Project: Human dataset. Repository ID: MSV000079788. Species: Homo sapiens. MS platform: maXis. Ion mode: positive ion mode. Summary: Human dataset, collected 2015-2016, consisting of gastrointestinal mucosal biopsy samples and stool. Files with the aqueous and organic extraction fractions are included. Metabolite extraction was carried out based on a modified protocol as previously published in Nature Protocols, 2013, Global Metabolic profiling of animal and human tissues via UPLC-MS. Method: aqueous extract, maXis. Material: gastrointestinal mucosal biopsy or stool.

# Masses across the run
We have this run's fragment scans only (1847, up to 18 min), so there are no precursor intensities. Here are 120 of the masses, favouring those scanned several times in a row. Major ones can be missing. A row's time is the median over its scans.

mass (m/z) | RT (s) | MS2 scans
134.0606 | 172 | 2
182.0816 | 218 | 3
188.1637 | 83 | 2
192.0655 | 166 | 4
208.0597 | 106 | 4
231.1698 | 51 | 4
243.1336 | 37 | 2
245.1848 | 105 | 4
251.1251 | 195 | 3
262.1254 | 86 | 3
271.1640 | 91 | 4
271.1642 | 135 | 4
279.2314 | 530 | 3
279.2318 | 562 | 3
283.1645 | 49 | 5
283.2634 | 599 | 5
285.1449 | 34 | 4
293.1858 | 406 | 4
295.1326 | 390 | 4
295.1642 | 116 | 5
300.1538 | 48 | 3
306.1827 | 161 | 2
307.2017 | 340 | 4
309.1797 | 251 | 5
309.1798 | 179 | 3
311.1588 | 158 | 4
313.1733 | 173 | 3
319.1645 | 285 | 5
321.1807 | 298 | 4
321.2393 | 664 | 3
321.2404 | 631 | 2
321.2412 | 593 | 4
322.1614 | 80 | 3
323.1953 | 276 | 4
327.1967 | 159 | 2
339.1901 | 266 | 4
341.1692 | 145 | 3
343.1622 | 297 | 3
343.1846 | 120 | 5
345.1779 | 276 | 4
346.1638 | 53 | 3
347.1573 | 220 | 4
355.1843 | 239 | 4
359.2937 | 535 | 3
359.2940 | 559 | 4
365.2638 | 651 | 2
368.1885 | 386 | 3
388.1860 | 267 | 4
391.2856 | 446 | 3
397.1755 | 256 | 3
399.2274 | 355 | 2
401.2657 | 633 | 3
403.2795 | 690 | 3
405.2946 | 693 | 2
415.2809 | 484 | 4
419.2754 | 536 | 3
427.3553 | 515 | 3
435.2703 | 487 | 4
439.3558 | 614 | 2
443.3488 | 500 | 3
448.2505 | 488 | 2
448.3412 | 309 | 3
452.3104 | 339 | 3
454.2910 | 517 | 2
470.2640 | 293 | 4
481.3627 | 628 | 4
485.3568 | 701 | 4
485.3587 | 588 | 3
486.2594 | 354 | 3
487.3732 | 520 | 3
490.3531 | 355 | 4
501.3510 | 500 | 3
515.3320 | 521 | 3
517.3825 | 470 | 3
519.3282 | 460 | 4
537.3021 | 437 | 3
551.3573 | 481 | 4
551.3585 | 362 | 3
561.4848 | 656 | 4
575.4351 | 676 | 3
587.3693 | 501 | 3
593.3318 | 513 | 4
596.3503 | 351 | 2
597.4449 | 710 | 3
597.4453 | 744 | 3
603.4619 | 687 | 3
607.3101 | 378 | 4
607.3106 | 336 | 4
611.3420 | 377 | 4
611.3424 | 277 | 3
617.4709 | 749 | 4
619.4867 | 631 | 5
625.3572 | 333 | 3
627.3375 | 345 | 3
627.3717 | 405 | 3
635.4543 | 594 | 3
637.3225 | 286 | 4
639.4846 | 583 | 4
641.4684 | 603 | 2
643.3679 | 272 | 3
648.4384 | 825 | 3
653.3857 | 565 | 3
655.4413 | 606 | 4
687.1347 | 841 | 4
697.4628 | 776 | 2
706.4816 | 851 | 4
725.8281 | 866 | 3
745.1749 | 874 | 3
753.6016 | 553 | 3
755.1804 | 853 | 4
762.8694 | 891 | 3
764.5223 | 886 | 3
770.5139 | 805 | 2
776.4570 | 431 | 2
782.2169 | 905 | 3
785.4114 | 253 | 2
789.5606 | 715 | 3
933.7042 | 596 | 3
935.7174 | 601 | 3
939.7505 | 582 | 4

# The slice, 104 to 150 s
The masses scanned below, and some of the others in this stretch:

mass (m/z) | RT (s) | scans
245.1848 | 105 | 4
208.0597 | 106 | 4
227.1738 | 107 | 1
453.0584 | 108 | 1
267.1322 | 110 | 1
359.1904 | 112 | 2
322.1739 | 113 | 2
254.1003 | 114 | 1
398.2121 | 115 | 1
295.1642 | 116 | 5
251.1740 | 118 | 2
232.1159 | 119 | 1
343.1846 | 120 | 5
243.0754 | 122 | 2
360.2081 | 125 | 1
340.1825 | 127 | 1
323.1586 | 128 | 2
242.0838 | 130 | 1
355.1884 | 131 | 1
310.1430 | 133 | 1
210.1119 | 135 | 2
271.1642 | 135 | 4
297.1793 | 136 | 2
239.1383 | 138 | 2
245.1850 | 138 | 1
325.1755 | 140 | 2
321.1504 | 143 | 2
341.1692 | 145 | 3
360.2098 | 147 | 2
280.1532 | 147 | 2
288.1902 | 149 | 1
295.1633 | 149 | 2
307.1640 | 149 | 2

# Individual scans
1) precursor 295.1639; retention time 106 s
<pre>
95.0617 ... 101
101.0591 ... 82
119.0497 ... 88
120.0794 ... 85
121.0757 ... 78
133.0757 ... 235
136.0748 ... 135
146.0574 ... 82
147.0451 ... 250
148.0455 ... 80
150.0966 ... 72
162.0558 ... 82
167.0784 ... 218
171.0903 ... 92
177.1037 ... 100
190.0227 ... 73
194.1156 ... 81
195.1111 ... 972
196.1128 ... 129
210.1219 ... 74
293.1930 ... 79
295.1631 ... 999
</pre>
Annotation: Likely formula C15H22N2O4 ([M+H]+, ion C15H23N2O4+).

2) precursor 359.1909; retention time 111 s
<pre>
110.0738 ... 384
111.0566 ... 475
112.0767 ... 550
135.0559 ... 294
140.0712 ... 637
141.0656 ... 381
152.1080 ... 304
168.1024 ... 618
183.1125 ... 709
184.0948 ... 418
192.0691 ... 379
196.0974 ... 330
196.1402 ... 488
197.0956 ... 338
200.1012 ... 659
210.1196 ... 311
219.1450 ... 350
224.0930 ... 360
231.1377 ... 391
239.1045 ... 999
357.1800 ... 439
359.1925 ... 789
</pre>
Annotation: Low-mass fragments fit 152.1080 C9H14NO+, 141.0656 C6H9N2O2+, 112.0767 C6H10NO+, 111.0566 C5H7N2O+. Formula: undetermined. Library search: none.

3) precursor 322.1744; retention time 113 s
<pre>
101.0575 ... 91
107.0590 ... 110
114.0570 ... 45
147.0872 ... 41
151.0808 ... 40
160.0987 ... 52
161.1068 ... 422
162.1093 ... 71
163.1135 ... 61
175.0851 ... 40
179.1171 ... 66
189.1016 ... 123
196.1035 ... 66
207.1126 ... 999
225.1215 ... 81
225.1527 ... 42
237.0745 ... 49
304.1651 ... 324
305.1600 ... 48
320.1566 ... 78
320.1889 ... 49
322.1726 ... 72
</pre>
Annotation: Ion formula probably C16H24N3O4+. This scan alone may not settle the call.
Peaks:
- 161.1068 C10H13N2+
- 179.1171 C10H15N2O+
- 189.1016 C11H13N2O+
- 207.1126 C11H15N2O2+
- 304.1651 C16H22N3O3+ loss of H2O
- 322.1726 C16H24N3O4+ (precursor)

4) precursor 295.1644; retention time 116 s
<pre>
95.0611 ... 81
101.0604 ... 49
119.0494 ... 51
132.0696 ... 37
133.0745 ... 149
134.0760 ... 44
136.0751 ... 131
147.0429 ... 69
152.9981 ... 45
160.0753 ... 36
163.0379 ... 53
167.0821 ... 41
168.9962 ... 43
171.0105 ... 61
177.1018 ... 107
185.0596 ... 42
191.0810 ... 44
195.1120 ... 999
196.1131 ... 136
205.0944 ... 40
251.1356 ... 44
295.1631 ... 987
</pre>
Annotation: Likely formula C15H22N2O4 ([M+H]+, ion C15H23N2O4+).
Peaks:
- 95.0611 C5H7N2+
- 101.0604 C5H9O2+
- 119.0494 C8H7O+
- 136.0751 C8H10NO+
- 147.0429 C9H7O2+
- 163.0379 C9H7O3+
- 167.0821 C8H11N2O2+
- 177.1018 C10H13N2O+
- 185.0596 C12H9O2+
- 191.0810 C10H11N2O2+
- 195.1120 C10H15N2O2+
- 295.1631 C15H23N2O4+ (precursor)

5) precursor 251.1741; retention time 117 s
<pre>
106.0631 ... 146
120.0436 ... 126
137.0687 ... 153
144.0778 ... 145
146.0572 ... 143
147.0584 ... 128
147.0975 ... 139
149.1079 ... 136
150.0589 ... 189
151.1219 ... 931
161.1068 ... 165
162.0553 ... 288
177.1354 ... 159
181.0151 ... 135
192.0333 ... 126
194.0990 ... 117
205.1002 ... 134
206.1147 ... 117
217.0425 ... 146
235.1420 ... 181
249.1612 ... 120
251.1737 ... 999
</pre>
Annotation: Ion formula probably C14H23N2O2+. This scan alone may not settle the call.

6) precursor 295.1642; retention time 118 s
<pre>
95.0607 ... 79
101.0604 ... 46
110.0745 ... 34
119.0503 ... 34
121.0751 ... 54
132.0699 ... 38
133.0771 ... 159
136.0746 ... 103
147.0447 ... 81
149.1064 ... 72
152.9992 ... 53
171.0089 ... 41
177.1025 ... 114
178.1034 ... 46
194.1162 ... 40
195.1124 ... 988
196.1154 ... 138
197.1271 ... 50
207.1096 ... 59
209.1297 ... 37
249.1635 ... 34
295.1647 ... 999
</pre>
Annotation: Likely formula C15H22N2O4 ([M+H]+, ion C15H23N2O4+).
Peaks:
- 95.0607 C5H7N2+
- 101.0604 C5H9O2+
- 121.0751 C7H9N2+
- 133.0771 C8H9N2+
- 136.0746 C8H10NO+
- 147.0447 C9H7O2+
- 149.1064 C9H13N2+
- 177.1025 C10H13N2O+
- 194.1162 C11H16NO2+
- 195.1124 C10H15N2O2+
- 197.1271 C10H17N2O2+ loss of C5H6O2
- 295.1647 C15H23N2O4+ (precursor)

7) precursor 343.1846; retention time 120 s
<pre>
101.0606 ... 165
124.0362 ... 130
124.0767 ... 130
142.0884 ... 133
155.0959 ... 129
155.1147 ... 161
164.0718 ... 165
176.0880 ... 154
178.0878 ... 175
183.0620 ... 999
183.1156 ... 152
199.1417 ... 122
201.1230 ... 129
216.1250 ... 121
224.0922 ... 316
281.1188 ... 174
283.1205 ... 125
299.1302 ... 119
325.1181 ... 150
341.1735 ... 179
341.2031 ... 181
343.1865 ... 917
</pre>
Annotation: Low-mass fragments fit 124.0767 C7H10NO+, 101.0606 C5H9O2+. Ranked ion formulas (unconfirmed): C16H27N2O6+, score 0.10. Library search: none.

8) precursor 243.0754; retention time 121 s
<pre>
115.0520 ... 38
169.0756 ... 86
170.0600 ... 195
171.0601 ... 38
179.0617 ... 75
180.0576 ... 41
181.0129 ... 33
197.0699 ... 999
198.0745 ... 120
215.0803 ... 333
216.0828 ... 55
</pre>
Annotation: Likely formula C13H10N2O3 ([M+H]+, ion C13H11N2O3+).
Ranked candidates for C13H10N2O3 [M+H]+:
- 8% Cc1nc(C(=O)O)cc2c1[nH]c1ccc(O)cc12 (in silico)
- 4% 5-(6-hydroxy-1H-indol-3-yl)-1H-pyrrole-2-carboxylic acid, O=C(O)c1ccc(-c2c[nH]c3cc(O)ccc23)[nH]1
- 3% Cc1nc(C(=O)O)cc2c1[nH]c1cc(O)ccc12 (in silico)
- 3% 5-(4-hydroxy-1H-indol-3-yl)-1H-pyrrole-2-carboxylic acid, O=C(O)c1ccc(-c2c[nH]c3cccc(O)c23)[nH]1
- 82% other
Peaks:
- 169.0756 C11H9N2+ loss of C2H2O3
- 170.0600 C11H8NO+ loss of C2H3NO2
- 179.0617 C12H7N2+ loss of CH2O2 + H2O
- 197.0699 C12H9N2O+ loss of CH2O2
- 215.0803 C12H11N2O2+ loss of CO

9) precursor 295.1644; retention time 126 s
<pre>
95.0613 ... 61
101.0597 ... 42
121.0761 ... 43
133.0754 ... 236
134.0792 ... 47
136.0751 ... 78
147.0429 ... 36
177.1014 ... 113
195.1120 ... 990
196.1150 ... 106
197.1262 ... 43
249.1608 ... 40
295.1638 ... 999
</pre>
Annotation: Composition C15H23N2O4+; not identified further.
Peaks:
- 95.0613 C5H7N2+
- 101.0597 C5H9O2+
- 121.0761 C7H9N2+
- 133.0754 C8H9N2+
- 136.0751 C8H10NO+
- 177.1014 C10H13N2O+
- 195.1120 C10H15N2O2+
- 249.1608 C14H21N2O2+ loss of CH2O2
- 295.1638 C15H23N2O4+ (precursor)

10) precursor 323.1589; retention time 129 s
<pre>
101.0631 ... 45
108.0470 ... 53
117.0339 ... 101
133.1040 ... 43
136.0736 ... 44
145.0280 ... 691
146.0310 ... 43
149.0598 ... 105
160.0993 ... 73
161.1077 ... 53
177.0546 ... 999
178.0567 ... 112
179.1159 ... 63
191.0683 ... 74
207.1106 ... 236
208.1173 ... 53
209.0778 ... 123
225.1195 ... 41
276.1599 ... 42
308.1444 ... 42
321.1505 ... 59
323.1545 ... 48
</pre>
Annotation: Likely formula C16H22N2O5 ([M+H]+, ion C16H23N2O5+).
Peaks:
- 117.0339 C8H5O+
- 145.0280 C9H5O2+
- 149.0598 C9H9O2+
- 161.1077 C10H13N2+
- 177.0546 C10H9O3+
- 208.1173 C8H18NO5+

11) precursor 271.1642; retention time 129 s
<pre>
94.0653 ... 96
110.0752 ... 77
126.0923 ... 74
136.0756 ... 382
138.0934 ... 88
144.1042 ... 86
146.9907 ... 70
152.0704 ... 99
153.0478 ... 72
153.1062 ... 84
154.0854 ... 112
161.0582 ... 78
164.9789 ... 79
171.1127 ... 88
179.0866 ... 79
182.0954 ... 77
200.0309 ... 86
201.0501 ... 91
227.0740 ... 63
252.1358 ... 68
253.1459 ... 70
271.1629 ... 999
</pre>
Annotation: Low-mass fragments fit 126.0923 C7H12NO+, 94.0653 C6H8N+. Ranked ion formulas (unconfirmed): C13H23N2O4+, score 0.13. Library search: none.

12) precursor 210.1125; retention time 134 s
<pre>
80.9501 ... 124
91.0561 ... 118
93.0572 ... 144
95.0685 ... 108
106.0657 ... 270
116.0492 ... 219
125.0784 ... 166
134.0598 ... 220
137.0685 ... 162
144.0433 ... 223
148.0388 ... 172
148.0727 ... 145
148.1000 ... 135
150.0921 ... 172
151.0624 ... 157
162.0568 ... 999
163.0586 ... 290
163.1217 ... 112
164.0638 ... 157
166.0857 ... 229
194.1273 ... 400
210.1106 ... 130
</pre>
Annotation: Likely formula C11H15NO3 ([M+H]+, ion C11H16NO3+). Some main peaks are unassigned, so the spectrum may be mixed.

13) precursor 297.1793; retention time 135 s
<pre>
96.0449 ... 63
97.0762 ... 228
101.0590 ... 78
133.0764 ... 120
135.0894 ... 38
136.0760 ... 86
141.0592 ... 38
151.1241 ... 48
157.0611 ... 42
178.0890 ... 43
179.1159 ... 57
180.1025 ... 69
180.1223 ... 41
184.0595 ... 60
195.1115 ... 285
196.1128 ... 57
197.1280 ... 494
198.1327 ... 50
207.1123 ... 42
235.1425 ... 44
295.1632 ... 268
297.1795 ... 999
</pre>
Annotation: Ion formula probably C15H25N2O4+.
Peaks:
- 96.0449 C5H6NO+
- 97.0762 C5H9N2+
- 101.0590 C5H9O2+
- 133.0764 C8H9N2+
- 136.0760 C8H10NO+
- 151.1241 C9H15N2+
- 157.0611 C6H9N2O3+
- 180.1025 C10H14NO2+
- 180.1223 C7H18NO4+
- 184.0595 C8H10NO4+
- 195.1115 C10H15N2O2+
- 197.1280 C10H17N2O2+
- 207.1123 C11H15N2O2+ loss of C4H10O2
- 235.1425 C13H19N2O2+ loss of C2H6O2
- 297.1795 C15H25N2O4+ (precursor)

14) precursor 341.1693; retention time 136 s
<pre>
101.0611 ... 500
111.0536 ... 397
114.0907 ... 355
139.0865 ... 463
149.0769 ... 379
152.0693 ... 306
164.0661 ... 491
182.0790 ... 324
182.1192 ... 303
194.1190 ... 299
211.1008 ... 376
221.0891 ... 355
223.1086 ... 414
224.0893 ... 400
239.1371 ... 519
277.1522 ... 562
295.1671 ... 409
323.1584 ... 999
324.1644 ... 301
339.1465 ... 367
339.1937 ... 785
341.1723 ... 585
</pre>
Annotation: Composition C16H25N2O6+; not identified further. This scan alone may not settle the call.

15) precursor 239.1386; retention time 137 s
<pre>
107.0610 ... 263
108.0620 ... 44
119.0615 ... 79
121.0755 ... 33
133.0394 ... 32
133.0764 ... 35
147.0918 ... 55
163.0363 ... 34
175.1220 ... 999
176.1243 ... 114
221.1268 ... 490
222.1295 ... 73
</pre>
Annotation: Likely formula C12H18N2O3 ([M+H]+, ion C12H19N2O3+).
Peaks:
- 107.0610 C6H7N2+
- 119.0615 C7H7N2+
- 147.0918 C9H11N2+ loss of C3H8O3
- 175.1220 C11H15N2+ loss of CH2O2 + H2O

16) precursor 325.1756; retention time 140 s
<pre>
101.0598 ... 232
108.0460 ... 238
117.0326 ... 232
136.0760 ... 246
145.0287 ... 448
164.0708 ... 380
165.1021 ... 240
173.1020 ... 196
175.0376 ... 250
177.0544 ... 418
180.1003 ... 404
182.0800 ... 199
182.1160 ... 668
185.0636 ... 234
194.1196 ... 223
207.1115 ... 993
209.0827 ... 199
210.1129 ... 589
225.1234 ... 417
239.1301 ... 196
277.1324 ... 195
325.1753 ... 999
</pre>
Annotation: Ion formula probably C16H25N2O5+. This scan alone may not settle the call.
Peaks:
- 101.0598 C5H9O2+
- 117.0326 C8H5O+
- 136.0760 C8H10NO+
- 145.0287 C9H5O2+
- 164.0708 C9H10NO2+
- 165.1021 C9H13N2O+
- 177.0544 C10H9O3+
- 182.0800 C9H12NO3+
- 207.1115 C11H15N2O2+
- 209.0827 C14H11NO+•
- 210.1129 C11H16NO3+
- 225.1234 C11H17N2O3+
- 277.1324 C15H19NO4+•
- 325.1753 C16H25N2O5+ (precursor)

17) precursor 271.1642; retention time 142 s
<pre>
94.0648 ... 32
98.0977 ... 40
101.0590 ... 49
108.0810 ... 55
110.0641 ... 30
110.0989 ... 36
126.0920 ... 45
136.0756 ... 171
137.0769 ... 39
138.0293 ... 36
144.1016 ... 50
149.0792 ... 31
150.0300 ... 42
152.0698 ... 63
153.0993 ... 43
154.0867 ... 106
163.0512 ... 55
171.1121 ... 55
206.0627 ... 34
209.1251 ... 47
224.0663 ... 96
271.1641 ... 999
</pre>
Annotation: Ion formula probably C13H23N2O4+.
Peaks:
- 94.0648 C6H8N+
- 98.0977 C6H12N+
- 101.0590 C5H9O2+
- 108.0810 C7H10N+
- 126.0920 C7H12NO+
- 136.0756 C8H10NO+
- 144.1016 C7H14NO2+
- 152.0698 C8H10NO2+
- 154.0867 C8H12NO2+
- 171.1121 C8H15N2O2+
- 271.1641 C13H23N2O4+ (precursor)

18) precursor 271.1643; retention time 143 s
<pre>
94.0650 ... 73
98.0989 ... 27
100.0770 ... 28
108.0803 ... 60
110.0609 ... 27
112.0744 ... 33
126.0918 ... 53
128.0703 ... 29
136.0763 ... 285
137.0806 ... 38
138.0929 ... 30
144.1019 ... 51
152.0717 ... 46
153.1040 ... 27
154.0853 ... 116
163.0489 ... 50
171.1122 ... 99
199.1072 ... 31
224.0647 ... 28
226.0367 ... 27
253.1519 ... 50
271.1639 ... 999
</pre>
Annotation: Ion formula probably C13H23N2O4+.
Peaks:
- 94.0650 C6H8N+
- 100.0770 C5H10NO+
- 108.0803 C7H10N+
- 110.0609 C6H8NO+
- 126.0918 C7H12NO+
- 128.0703 C6H10NO2+
- 136.0763 C8H10NO+
- 144.1019 C7H14NO2+
- 152.0717 C8H10NO2+
- 154.0853 C8H12NO2+
- 171.1122 C8H15N2O2+
- 199.1072 C9H15N2O3+ loss of C4H8O
- 271.1639 C13H23N2O4+ (precursor)

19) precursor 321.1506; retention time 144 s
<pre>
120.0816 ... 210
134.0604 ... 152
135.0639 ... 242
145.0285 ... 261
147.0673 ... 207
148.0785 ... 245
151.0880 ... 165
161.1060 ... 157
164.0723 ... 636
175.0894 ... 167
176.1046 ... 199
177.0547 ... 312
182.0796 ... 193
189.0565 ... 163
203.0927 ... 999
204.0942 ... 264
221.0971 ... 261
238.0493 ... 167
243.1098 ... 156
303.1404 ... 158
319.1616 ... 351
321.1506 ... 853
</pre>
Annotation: Precursor loses H2O to 303.1404. Low-mass fragments fit 120.0816 C8H10N+. Formula: undetermined. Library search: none.

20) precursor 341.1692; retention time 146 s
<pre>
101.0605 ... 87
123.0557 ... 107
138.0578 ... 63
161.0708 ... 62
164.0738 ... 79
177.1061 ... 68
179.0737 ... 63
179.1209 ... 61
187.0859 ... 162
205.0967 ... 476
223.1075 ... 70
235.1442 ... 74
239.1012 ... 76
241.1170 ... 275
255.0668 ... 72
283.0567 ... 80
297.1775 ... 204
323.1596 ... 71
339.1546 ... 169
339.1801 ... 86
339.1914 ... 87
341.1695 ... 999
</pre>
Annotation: Likely formula C16H24N2O6 ([M+H]+, ion C16H25N2O6+).
Peaks:
- 101.0605 C5H9O2+
- 123.0557 C6H7N2O+
- 161.0708 C9H9N2O+
- 179.0737 C13H9N+•
- 187.0859 C11H11N2O+
- 205.0967 C11H13N2O2+
- 223.1075 C11H15N2O3+
- 235.1442 C13H19N2O2+
- 239.1012 C11H15N2O4+
- 241.1170 C11H17N2O4+
- 323.1596 C16H23N2O5+ loss of H2O
- 341.1695 C16H25N2O6+ (precursor)

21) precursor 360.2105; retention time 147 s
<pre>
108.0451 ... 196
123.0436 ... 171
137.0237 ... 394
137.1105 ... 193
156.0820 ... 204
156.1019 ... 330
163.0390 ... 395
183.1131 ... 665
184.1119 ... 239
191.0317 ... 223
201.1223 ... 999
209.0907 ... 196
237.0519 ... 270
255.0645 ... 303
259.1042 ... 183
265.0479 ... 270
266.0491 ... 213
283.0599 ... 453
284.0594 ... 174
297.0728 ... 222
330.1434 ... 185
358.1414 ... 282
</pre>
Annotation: Low-mass fragments fit 156.0820 C11H10N+, 108.0451 C6H6NO+. Formula: undetermined. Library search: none.

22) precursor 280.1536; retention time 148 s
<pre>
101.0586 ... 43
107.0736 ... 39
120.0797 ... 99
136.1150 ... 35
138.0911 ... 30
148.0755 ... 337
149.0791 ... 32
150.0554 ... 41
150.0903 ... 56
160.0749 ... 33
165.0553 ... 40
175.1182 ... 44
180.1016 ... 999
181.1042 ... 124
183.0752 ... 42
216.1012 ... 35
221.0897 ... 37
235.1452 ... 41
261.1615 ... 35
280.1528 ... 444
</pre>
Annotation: Composition C15H22NO4+; not identified further.
Peaks:
- 101.0586 C5H9O2+
- 120.0797 C8H10N+
- 148.0755 C9H10NO+
- 150.0554 C8H8NO2+
- 150.0903 C9H12NO+
- 165.0553 C9H9O3+
- 180.1016 C10H14NO2+
- 280.1528 C15H22NO4+ (precursor)

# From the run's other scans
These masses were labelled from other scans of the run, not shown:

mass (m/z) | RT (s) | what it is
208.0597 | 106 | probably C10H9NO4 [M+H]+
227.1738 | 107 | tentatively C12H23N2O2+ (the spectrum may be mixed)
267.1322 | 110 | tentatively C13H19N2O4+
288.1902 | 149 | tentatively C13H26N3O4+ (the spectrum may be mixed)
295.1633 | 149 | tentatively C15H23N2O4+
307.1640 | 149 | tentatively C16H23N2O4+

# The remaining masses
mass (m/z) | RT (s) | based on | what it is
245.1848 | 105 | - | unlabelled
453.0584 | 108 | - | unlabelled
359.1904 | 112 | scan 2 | unlabelled
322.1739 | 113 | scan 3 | tentatively C16H24N3O4+
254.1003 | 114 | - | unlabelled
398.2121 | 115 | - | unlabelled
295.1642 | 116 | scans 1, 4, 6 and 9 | probably C15H22N2O4 [M+H]+
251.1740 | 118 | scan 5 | tentatively C14H23N2O2+
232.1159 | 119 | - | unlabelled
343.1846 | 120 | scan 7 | unlabelled
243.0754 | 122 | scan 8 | probably C13H10N2O3 [M+H]+
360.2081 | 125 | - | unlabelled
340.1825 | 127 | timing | probably [M+NH4]+ of the molecule that gives 323.1586 (C16H22N2O5)
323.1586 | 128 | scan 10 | probably C16H22N2O5 [M+H]+
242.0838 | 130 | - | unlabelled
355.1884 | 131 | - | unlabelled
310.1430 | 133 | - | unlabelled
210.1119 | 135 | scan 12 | probably C11H15NO3 [M+H]+ (the spectrum may be mixed)
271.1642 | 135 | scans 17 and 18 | tentatively C13H23N2O4+
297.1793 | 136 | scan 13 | tentatively C15H25N2O4+
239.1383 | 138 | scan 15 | probably C12H18N2O3 [M+H]+
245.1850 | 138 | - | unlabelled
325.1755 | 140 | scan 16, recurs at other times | tentatively C16H25N2O5+ (perhaps background, or a peak's tail)
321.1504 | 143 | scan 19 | unlabelled
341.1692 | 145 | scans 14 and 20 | probably C16H24N2O6 [M+H]+
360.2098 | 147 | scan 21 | unlabelled
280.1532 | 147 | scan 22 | C15H22NO4+

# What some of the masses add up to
- At 128 s, 2 masses probably come from one molecule, C16H22N2O5: 323.1586 [M+H]+ and 340.1825 [M+NH4]+.